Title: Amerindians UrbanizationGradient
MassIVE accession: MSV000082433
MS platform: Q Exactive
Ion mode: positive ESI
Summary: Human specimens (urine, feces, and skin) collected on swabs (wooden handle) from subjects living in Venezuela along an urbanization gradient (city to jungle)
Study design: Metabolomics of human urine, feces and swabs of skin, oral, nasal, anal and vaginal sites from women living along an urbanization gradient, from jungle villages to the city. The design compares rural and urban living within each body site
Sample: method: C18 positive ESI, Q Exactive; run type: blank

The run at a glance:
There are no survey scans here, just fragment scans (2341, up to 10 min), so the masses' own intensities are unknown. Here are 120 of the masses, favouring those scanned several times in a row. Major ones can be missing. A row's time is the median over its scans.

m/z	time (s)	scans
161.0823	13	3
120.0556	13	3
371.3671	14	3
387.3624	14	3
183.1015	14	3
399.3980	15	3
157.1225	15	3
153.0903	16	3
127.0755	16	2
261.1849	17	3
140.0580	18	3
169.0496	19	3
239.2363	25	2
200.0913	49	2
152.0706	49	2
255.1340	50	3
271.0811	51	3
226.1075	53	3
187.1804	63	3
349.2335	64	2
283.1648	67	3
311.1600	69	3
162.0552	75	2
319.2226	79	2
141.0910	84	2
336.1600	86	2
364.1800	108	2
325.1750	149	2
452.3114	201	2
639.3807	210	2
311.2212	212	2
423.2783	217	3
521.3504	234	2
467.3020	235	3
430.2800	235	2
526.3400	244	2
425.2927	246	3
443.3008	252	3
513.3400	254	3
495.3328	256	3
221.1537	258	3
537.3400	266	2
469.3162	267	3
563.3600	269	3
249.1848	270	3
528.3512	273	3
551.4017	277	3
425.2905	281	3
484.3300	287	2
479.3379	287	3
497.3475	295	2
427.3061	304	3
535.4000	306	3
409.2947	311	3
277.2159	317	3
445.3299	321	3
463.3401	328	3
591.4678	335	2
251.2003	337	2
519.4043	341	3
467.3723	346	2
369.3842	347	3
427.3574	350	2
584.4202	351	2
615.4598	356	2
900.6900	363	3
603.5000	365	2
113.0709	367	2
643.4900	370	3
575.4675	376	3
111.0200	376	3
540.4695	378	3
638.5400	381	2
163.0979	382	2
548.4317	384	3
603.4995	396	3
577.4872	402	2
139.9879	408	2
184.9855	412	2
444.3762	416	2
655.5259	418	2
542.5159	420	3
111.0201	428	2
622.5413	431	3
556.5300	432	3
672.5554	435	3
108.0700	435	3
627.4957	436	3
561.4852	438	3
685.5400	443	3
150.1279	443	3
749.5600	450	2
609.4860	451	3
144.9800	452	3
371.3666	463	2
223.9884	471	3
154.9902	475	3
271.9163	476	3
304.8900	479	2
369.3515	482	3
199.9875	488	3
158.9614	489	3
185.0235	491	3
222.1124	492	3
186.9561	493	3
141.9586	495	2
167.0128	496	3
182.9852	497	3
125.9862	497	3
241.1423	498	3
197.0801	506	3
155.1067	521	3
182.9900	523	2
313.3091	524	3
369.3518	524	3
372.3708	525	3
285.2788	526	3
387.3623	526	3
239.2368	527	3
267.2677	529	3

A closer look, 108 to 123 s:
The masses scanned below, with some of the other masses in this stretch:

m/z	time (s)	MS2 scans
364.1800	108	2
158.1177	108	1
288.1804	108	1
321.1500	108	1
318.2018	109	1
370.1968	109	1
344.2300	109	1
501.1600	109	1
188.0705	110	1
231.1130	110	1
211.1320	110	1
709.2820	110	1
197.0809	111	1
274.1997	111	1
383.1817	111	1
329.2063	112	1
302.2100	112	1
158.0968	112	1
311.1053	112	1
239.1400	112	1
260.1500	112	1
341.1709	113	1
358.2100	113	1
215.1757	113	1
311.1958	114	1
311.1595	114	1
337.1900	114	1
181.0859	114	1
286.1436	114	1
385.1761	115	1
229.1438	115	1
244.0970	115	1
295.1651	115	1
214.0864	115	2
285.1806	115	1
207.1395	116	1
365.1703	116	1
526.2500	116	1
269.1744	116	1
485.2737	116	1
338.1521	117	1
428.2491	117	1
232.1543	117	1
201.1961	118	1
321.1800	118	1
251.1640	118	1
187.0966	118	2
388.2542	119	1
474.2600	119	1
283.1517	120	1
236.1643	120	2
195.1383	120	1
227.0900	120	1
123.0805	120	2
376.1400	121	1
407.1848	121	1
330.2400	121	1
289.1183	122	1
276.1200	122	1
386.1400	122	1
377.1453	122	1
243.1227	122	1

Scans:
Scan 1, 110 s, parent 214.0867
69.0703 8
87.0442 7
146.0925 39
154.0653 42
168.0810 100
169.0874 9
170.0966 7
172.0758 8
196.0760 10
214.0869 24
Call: Composition C13H12NO2+; not identified further. A better scan would help confirm this.
Peaks:
- 87.0442 = C4H7O2+ (C9H5N lost)
- 154.0653 = C11H8N+ (C2H4O2 lost)
- 168.0810 = C12H10N+ (CH2O2 lost)
- 170.0966 = C12H12N+ (CO2 lost)
- 172.0758 = C11H10NO+ (C2H2O lost)
- 196.0760 = C13H10NO+ (H2O lost)
- 214.0869 = C13H12NO2+ precursor

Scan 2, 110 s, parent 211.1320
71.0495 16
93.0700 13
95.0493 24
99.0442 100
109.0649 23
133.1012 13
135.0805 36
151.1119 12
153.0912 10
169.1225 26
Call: Composition C12H19O3+; not identified further.
Peaks:
- 71.0495 = C4H7O+ (C8H12O2 lost)
- 93.0700 = C7H9+ (C5H10O3 lost)
- 95.0493 = C6H7O+ (C6H12O2 lost)
- 99.0442 = C5H7O2+ (C7H12O lost)
- 109.0649 = C7H9O+ (C5H10O2 lost)
- 135.0805 = C9H11O+ (C3H8O2 lost)
- 151.1119 = C10H15O+ (C2H4O2 lost)
- 153.0912 = C9H13O2+ (C3H6O lost)
- 169.1225 = C10H17O2+ (C2H2O lost)

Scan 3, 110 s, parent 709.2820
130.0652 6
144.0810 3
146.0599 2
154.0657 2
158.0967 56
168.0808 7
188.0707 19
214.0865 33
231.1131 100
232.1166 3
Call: Small ions: 158.0967 C11H12N+, 130.0652 C9H8N+.

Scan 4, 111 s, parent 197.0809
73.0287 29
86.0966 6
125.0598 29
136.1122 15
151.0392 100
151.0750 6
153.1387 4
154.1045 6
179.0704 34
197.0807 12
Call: [M+H]+ of C10H12O4; best candidate, uncertain: beta-Hydroxypropiovanillone, COc1cc(C(=O)CCO)ccc1O. Likely class: Organooxygen compounds.
Peaks:
- 73.0287 = C3H5O2+ (C7H8O2 lost)
- 125.0598 = C7H9O2+ (C3H4O2 lost)
- 151.0392 = C8H7O3+ (C2H6O lost)
- 151.0750 = C9H11O2+ (CH2O2 lost)
- 179.0704 = C10H11O3+ (H2O lost)
- 197.0807 = C10H13O4+ precursor
Ranked candidates for C10H12O4 [M+H]+:
- beta-Hydroxypropiovanillone, COc1cc(C(=O)CCO)ccc1O 0.56
- 3-hydroxy-1-(3-hydroxy-4-methoxyphenyl)propan-1-one, COc1ccc(C(=O)CCO)cc1O 0.03
- not listed 0.41

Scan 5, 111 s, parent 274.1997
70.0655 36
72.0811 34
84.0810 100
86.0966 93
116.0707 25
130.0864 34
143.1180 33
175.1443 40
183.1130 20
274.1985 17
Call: Best ion formula, uncertain: C14H28NO4+. A better scan would help confirm this.
Peaks:
- 70.0655 = C4H8N+
- 72.0811 = C4H10N+
- 84.0810 = C5H10N+ (C9H18O4 lost)
- 86.0966 = C5H12N+ (C9H16O4 lost)
- 116.0707 = C5H10NO2+ (C9H18O2 lost)
- 130.0864 = C6H12NO2+ (C8H16O2 lost)
- 274.1985 = C14H28NO4+ precursor

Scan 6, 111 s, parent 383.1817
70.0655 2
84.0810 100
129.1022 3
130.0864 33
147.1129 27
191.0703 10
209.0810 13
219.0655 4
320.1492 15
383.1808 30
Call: Ion C18H27N2O7+, likely [M+H]+ of C18H26N2O7; structure open. Likely class: Carboxylic acids and derivatives.
Peaks:
- 84.0810 = C5H10N+
- 130.0864 = C6H12NO2+
- 191.0703 = C11H11O3+ (C7H16N2O4 lost)
- 209.0810 = C11H13O4+ (C7H14N2O3 lost)
- 219.0655 = C12H11O4+ (C6H16N2O3 lost)
- 320.1492 = C17H22NO5+ (CH5NO2 lost)
- 383.1808 = C18H27N2O7+ precursor

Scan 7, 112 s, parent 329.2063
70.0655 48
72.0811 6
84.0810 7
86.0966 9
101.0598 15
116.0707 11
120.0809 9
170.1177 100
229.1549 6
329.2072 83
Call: Ion C16H29N2O5+, likely [M+H]+ of C16H28N2O5; structure open. Likely class: Carboxylic acids and derivatives.
Peaks:
- 70.0655 = C4H8N+
- 72.0811 = C4H10N+
- 84.0810 = C5H10N+
- 86.0966 = C5H12N+
- 101.0598 = C5H9O2+
- 116.0707 = C5H10NO2+
- 120.0809 = C8H10N+
- 170.1177 = C9H16NO2+ (C7H13NO3 lost)
- 229.1549 = C11H21N2O3+ (C5H8O2 lost)
- 329.2072 = C16H29N2O5+ precursor

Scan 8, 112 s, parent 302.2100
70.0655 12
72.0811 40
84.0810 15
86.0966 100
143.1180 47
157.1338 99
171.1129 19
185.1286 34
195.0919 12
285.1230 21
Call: Ion C14H28N3O4+, likely [M+H]+ of C14H27N3O4; structure open.
Peaks:
- 70.0655 = C4H8N+
- 72.0811 = C4H10N+
- 84.0810 = C5H10N+
- 86.0966 = C5H12N+
- 143.1180 = C7H15N2O+ (C7H13NO3 lost)
- 157.1338 = C8H17N2O+ (C6H11NO3 lost)
- 171.1129 = C8H15N2O2+ (C6H13NO2 lost)
- 185.1286 = C9H17N2O2+ (C5H11NO2 lost)

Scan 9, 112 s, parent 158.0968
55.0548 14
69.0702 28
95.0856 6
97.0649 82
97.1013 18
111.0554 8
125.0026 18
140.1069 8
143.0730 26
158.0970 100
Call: Best ion formula, uncertain: C11H12N+. A better scan would help confirm this.

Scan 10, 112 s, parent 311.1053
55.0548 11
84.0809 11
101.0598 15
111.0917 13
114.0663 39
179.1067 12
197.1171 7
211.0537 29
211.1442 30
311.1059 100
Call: Small ions: 111.0917 C6H11N2+, 84.0809 C5H10N+, 55.0548 C4H7+.

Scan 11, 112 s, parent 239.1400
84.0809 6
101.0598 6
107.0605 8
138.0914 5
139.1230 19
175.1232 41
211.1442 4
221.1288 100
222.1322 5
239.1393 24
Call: Ion C12H19N2O3+, likely [M+H]+ of C12H18N2O3; structure open. Likely class: Carboxylic acids and derivatives.
Peaks:
- 84.0809 = C5H10N+ (C7H9NO3 lost)
- 101.0598 = C5H9O2+ (C7H10N2O lost)
- 107.0605 = C6H7N2+ (C6H12O3 lost)
- 138.0914 = C8H12NO+ (C4H7NO2 lost)
- 139.1230 = C8H15N2+ (C4H4O3 lost)
- 175.1232 = C11H15N2+ (CH2O2 + H2O lost)
- 221.1288 = C12H17N2O2+ (H2O lost)
- 239.1393 = C12H19N2O3+ precursor

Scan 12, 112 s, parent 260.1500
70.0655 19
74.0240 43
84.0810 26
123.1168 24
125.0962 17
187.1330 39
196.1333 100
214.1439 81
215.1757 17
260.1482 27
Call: Ion C12H22NO5+, likely [M+H]+ of C12H21NO5; structure open.
Peaks:
- 70.0655 = C4H8N+ (C8H14O5 lost)
- 74.0240 = C2H4NO2+ (C10H18O3 lost)
- 84.0810 = C5H10N+ (C7H12O5 lost)
- 123.1168 = C9H15+ (C3H7NO5 lost)
- 125.0962 = C8H13O+ (C4H9NO4 lost)
- 187.1330 = C10H19O3+ (C2H3NO2 lost)
- 196.1333 = C11H18NO2+ (CH2O2 + H2O lost)
- 214.1439 = C11H20NO3+ (CH2O2 lost)
- 260.1482 = C12H22NO5+ precursor

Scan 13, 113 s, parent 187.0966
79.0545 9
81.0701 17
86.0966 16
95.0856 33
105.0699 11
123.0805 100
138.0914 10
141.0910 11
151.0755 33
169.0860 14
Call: Formula C9H14O4 ([M+H]+), rings plus double bonds: 3. No structure assigned.
Peaks:
- 79.0545 = C6H7+ (C3H8O4 lost)
- 81.0701 = C6H9+ (C3H6O4 lost)
- 95.0856 = C7H11+ (C2H4O4 lost)
- 105.0699 = C8H9+
- 123.0805 = C8H11O+ (CH2O2 + H2O lost)
- 141.0910 = C8H13O2+ (CH2O2 lost)
- 151.0755 = C9H11O2+ (2 H2O lost)
- 169.0860 = C9H13O3+ (H2O lost)

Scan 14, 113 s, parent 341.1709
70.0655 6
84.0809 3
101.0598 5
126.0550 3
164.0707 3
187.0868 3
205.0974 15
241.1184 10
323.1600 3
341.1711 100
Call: Ion C16H25N2O6+, likely [M+H]+ of C16H24N2O6; structure open.
Peaks:
- 70.0655 = C4H8N+
- 84.0809 = C5H10N+
- 101.0598 = C5H9O2+
- 126.0550 = C6H8NO2+
- 164.0707 = C9H10NO2+ (C7H15NO4 lost)
- 187.0868 = C11H11N2O+
- 205.0974 = C11H13N2O2+ (C5H12O4 lost)
- 241.1184 = C11H17N2O4+ (C5H8O2 lost)
- 323.1600 = C16H23N2O5+ (H2O lost)
- 341.1711 = C16H25N2O6+ precursor
Ranked candidates for C16H24N2O6 [M+H]+:
- Miridesap, O=C(O)C1CCCN1C(=O)CCCCC(=O)N1CCCC1C(=O)O 0.11
- not listed 0.89

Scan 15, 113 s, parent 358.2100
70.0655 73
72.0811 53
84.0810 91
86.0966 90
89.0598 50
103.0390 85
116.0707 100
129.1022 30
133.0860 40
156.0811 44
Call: Best ion formula, uncertain: C15H28N5O5+. This spectrum alone may not be enough to confirm it.
Peaks:
- 70.0655 = C4H8N+
- 72.0811 = C4H10N+
- 84.0810 = C5H10N+
- 86.0966 = C5H12N+
- 89.0598 = C4H9O2+
- 103.0390 = C4H7O3+
- 116.0707 = C5H10NO2+
- 129.1022 = C6H13N2O+
- 156.0811 = C11H10N+

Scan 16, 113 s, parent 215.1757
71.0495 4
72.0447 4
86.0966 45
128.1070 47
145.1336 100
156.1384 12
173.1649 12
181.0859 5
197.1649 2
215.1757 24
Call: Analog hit: a known compound | CCC(=O)NCCCCCNC(C)=O | [M+H]+ | delta +14.0157 | +CH2. (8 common, 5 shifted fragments) Ion C11H23N2O2+, neutral C11H22N2O2. Probably one more CH2 (methylated form or homolog); the site is not known.
Peaks:
- 71.0495 = C4H7O+ (C7H16N2O lost)
- 72.0447 = C3H6NO+ (C8H17NO lost)
- 86.0966 = C5H12N+ (C6H11NO2 lost)
- 128.1070 = C7H14NO+ (C4H9NO lost)
- 145.1336 = C7H17N2O+ (C4H6O lost)
- 156.1384 = C9H18NO+ (C2H5NO lost)
- 173.1649 = C9H21N2O+ (C2H2O lost)
- 197.1649 = C11H21N2O+ (H2O lost)
- 215.1757 = C11H23N2O2+ precursor

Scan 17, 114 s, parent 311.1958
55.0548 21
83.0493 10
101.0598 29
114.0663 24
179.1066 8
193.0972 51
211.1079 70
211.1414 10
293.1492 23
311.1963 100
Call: Best ion formula, uncertain: C16H27N2O4+. Another ion of the same compound would help confirm this.
Peaks:
- 55.0548 = C4H7+
- 83.0493 = C5H7O+
- 101.0598 = C5H9O2+
- 179.1066 = C11H15O2+ (C5H12N2O2 lost)
- 193.0972 = C10H13N2O2+ (C6H14O2 lost)
- 211.1079 = C10H15N2O3+ (C6H12O lost)
- 311.1963 = C16H27N2O4+ precursor

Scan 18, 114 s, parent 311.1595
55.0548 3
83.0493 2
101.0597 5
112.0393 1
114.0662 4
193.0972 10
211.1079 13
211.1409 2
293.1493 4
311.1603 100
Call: Best ion formula, uncertain: C15H23N2O5+.
Peaks:
- 55.0548 = C4H7+
- 83.0493 = C5H7O+
- 101.0597 = C5H9O2+
- 112.0393 = C5H6NO2+ (C10H17NO3 lost)
- 193.0972 = C10H13N2O2+ (C5H10O3 lost)
- 211.1079 = C10H15N2O3+ (C5H8O2 lost)
- 293.1493 = C15H21N2O4+ (H2O lost)
- 311.1603 = C15H23N2O5+ precursor
Ranked candidates for C15H22N2O5 [M+H]+:
- 5-[[3-(4-carboxybutoxy)-2-pyridinyl]amino]pentanoic acid, O=C(O)CCCCNc1ncccc1OCCCCC(=O)O 0.31
- O=C(O)CCCCN(CCCCC(=O)O)c1ncccc1O (in silico) 0.03
- not listed 0.66

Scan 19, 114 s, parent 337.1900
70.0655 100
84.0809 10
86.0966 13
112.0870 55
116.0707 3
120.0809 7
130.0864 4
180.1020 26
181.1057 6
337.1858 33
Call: Small ions: 120.0809 C8H10N+, 86.0966 C5H12N+, 84.0809 C5H10N+, 70.0655 C4H8N+.

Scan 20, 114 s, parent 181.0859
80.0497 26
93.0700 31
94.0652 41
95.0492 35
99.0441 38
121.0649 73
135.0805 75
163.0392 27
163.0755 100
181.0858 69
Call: Composition C10H13O3+; not identified further.
Peaks:
- 93.0700 = C7H9+ (C3H4O3 lost)
- 95.0492 = C6H7O+ (C4H6O2 lost)
- 99.0441 = C5H7O2+ (C5H6O lost)
- 121.0649 = C8H9O+ (C2H4O2 lost)
- 135.0805 = C9H11O+ (CH2O2 lost)
- 163.0755 = C10H11O2+ (H2O lost)
- 181.0858 = C10H13O3+ precursor

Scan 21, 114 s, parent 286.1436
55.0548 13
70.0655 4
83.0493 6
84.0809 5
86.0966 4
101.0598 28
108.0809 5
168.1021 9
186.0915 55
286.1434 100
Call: Composition C17H20NO3+; not identified further.
Peaks:
- 55.0548 = C4H7+
- 70.0655 = C4H8N+
- 83.0493 = C5H7O+
- 84.0809 = C5H10N+
- 86.0966 = C5H12N+
- 101.0598 = C5H9O2+ (C12H11NO lost)
- 108.0809 = C7H10N+ (C10H10O3 lost)
- 168.1021 = C9H14NO2+ (C8H6O lost)
- 186.0915 = C12H12NO+ (C5H8O2 lost)
- 286.1434 = C17H20NO3+ precursor

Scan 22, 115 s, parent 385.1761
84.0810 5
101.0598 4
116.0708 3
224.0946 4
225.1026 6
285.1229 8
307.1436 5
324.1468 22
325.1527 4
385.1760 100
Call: Best ion formula, uncertain: C21H25N2O5+. A better scan would help confirm this.
Peaks:
- 84.0810 = C5H10N+
- 101.0598 = C5H9O2+
- 116.0708 = C5H10NO2+
- 224.0946 = C14H12N2O+•
- 225.1026 = C14H13N2O+ (C7H12O4 lost)
- 285.1229 = C16H17N2O3+ (C5H8O2 lost)
- 307.1436 = C19H19N2O2+ (C2H6O3 lost)
- 324.1468 = C19H20N2O3+•
- 385.1760 = C21H25N2O5+ precursor

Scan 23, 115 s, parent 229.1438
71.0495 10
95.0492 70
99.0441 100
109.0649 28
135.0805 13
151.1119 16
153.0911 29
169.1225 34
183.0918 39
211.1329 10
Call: Ion C12H21O4+, likely [M+H]+ of C12H20O4; structure open.
Peaks:
- 71.0495 = C4H7O+ (C8H14O3 lost)
- 95.0492 = C6H7O+ (C6H14O3 lost)
- 99.0441 = C5H7O2+ (C7H14O2 lost)
- 109.0649 = C7H9O+ (C5H12O3 lost)
- 135.0805 = C9H11O+
- 151.1119 = C10H15O+ (C2H6O3 lost)
- 153.0911 = C9H13O2+ (C3H8O2 lost)
- 169.1225 = C10H17O2+ (C2H4O2 lost)
- 211.1329 = C12H19O3+ (H2O lost)

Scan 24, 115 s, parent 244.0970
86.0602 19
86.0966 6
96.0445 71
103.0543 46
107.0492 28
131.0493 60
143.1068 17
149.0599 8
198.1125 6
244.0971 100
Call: Best ion formula, uncertain: C14H14NO3+.
Peaks:
- 86.0602 = C4H8NO+ (C10H6O2 lost)
- 96.0445 = C5H6NO+ (C9H8O2 lost)
- 103.0543 = C8H7+ (C6H7NO3 lost)
- 107.0492 = C7H7O+ (C7H7NO2 lost)
- 131.0493 = C9H7O+ (C5H7NO2 lost)
- 149.0599 = C9H9O2+ (C5H5NO lost)
- 244.0971 = C14H14NO3+ precursor

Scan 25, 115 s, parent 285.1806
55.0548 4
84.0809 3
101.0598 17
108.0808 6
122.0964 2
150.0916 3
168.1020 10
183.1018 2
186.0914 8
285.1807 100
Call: Best ion formula, uncertain: C14H25N2O4+.
Peaks:
- 55.0548 = C4H7+
- 84.0809 = C5H10N+
- 101.0598 = C5H9O2+ (C9H16N2O2 lost)
- 108.0808 = C7H10N+ (C7H15NO4 lost)
- 122.0964 = C8H12N+ (C6H13NO4 lost)
- 150.0916 = C9H12NO+ (C5H13NO3 lost)
- 168.1020 = C9H14NO2+ (C5H11NO2 lost)
- 183.1018 = C10H15O3+ (C4H10N2O lost)
- 186.0914 = C12H12NO+
- 285.1807 = C14H25N2O4+ precursor
Ranked candidates for C14H24N2O4 [M+H]+:
- O=C(O)CCCCN=CCCC=NCCCCC(=O)O (in silico) 0.13
- not listed 0.87

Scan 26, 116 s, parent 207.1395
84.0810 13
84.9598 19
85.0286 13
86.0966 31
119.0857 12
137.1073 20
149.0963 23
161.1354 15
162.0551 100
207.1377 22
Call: Mass differences fit CH2O2 to 161.1354. Small ions: 119.0857 C9H11+, 85.0286 C4H5O2+.

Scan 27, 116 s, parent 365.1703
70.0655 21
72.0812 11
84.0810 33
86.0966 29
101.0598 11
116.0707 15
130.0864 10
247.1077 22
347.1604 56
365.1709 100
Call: Best ion formula, uncertain: C18H25N2O6+.
Peaks:
- 70.0655 = C4H8N+
- 72.0812 = C4H10N+
- 84.0810 = C5H10N+
- 86.0966 = C5H12N+
- 101.0598 = C5H9O2+
- 116.0707 = C5H10NO2+
- 130.0864 = C6H12NO2+
- 247.1077 = C13H15N2O3+ (C5H10O3 lost)
- 347.1604 = C18H23N2O5+ (H2O lost)
- 365.1709 = C18H25N2O6+ precursor

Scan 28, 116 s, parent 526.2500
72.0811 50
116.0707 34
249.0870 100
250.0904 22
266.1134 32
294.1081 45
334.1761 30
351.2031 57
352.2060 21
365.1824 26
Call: Small ions: 116.0707 C5H10NO2+, 72.0811 C4H10N+.

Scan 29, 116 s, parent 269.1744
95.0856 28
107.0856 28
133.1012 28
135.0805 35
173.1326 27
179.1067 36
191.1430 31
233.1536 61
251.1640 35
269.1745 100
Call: Mass differences fit H2O to 251.1640, 2 H2O to 233.1536. Small ions: 107.0856 C8H11+, 95.0856 C7H11+.

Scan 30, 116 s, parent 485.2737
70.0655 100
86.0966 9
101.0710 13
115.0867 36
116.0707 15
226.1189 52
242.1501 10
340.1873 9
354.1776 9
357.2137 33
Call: Ion C21H37N6O7+, likely [M+H]+ of C21H36N6O7; structure open.
Peaks:
- 70.0655 = C4H8N+
- 86.0966 = C5H12N+
- 101.0710 = C4H9N2O+
- 115.0867 = C5H11N2O+
- 116.0707 = C5H10NO2+
- 226.1189 = C10H16N3O3+
- 242.1501 = C11H20N3O3+
- 340.1873 = C16H26N3O5+ (C5H11N3O2 lost)
- 354.1776 = C15H24N5O5+ (C6H13NO2 lost)
- 357.2137 = C16H29N4O5+ (C5H8N2O2 lost)

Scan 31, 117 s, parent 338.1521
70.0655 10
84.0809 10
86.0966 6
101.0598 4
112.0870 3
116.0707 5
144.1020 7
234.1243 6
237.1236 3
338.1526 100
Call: Small ions: 116.0707 C5H10NO2+, 86.0966 C5H12N+, 84.0809 C5H10N+, 70.0655 C4H8N+.

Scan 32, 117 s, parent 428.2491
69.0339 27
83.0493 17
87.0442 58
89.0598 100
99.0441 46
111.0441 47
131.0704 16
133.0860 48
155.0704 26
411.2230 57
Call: Ion C18H38NO10+, likely [M+NH4]+ of C18H34O10; structure open.
Peaks:
- 69.0339 = C4H5O+
- 83.0493 = C5H7O+
- 87.0442 = C4H7O2+
- 89.0598 = C4H9O2+
- 99.0441 = C5H7O2+
- 111.0441 = C6H7O2+
- 131.0704 = C6H11O3+
- 155.0704 = C8H11O3+
- 411.2230 = C18H35O10+ (NH3 lost)

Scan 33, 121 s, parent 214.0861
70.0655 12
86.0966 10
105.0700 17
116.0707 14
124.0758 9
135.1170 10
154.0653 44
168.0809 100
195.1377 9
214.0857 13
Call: Composition C13H12NO2+; not identified further. May be an in-source fragment.
Peaks:
- 105.0700 = C8H9+ (C5H3NO2 lost)
- 154.0653 = C11H8N+ (C2H4O2 lost)
- 168.0809 = C12H10N+ (CH2O2 lost)
- 214.0857 = C13H12NO2+ precursor

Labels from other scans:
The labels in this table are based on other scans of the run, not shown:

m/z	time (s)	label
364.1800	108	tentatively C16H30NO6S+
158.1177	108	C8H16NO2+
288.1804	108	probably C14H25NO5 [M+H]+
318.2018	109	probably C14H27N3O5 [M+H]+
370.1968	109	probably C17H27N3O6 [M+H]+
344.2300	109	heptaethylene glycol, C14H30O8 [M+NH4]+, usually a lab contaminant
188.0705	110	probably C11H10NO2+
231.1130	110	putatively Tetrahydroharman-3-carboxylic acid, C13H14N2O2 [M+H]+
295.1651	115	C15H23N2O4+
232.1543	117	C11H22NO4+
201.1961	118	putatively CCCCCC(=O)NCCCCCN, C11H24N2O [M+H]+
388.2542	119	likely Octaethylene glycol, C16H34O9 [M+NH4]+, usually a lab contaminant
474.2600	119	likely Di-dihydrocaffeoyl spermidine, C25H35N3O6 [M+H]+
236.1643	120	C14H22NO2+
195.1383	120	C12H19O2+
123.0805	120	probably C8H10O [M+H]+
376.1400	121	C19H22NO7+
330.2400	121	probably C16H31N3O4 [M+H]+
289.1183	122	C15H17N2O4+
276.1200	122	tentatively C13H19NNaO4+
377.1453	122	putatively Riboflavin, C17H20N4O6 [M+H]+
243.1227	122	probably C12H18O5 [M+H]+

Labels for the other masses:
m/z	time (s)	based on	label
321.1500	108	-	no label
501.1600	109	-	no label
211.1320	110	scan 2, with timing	probably [M+H-H2O]+ of the molecule that gives 229.1438 (C12H20O4)
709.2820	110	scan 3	no label
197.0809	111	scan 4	tentatively beta-Hydroxypropiovanillone, C10H12O4 [M+H]+
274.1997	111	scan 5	tentatively C14H28NO4+
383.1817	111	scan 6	probably C18H26N2O7 [M+H]+
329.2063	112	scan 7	probably C16H28N2O5 [M+H]+
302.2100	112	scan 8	probably C14H27N3O4 [M+H]+
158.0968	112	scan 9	tentatively C11H12N+
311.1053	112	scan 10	no label
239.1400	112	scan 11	probably C12H18N2O3 [M+H]+
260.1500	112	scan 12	probably C12H21NO5 [M+H]+
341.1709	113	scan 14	probably C16H24N2O6 [M+H]+
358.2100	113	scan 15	tentatively C15H28N5O5+
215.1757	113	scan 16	probably C11H22N2O2 [M+H]+
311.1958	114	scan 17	tentatively C16H27N2O4+
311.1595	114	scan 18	tentatively C15H23N2O5+
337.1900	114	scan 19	no label
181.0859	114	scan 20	C10H13O3+
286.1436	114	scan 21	C17H20NO3+
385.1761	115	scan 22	tentatively C21H25N2O5+
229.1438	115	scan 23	probably C12H20O4 [M+H]+
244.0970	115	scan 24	tentatively C14H14NO3+
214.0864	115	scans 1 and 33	probably C13H12NO2+
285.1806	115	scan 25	tentatively C14H25N2O4+
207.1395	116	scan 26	no label
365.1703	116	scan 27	tentatively C18H25N2O6+
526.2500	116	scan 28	no label
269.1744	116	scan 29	no label
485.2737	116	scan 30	probably C21H36N6O7 [M+H]+
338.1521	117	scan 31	no label
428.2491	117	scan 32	probably C18H34O10 [M+NH4]+, in a PEG-type series, so probably a contaminant
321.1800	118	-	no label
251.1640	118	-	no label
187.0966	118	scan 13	probably C9H14O4 [M+H]+
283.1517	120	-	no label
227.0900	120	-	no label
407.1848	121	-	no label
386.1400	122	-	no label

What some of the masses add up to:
- At 115 s, 2 masses probably come from one molecule, C12H20O4: 229.1438 [M+H]+ and 211.1320 [M+H-H2O]+.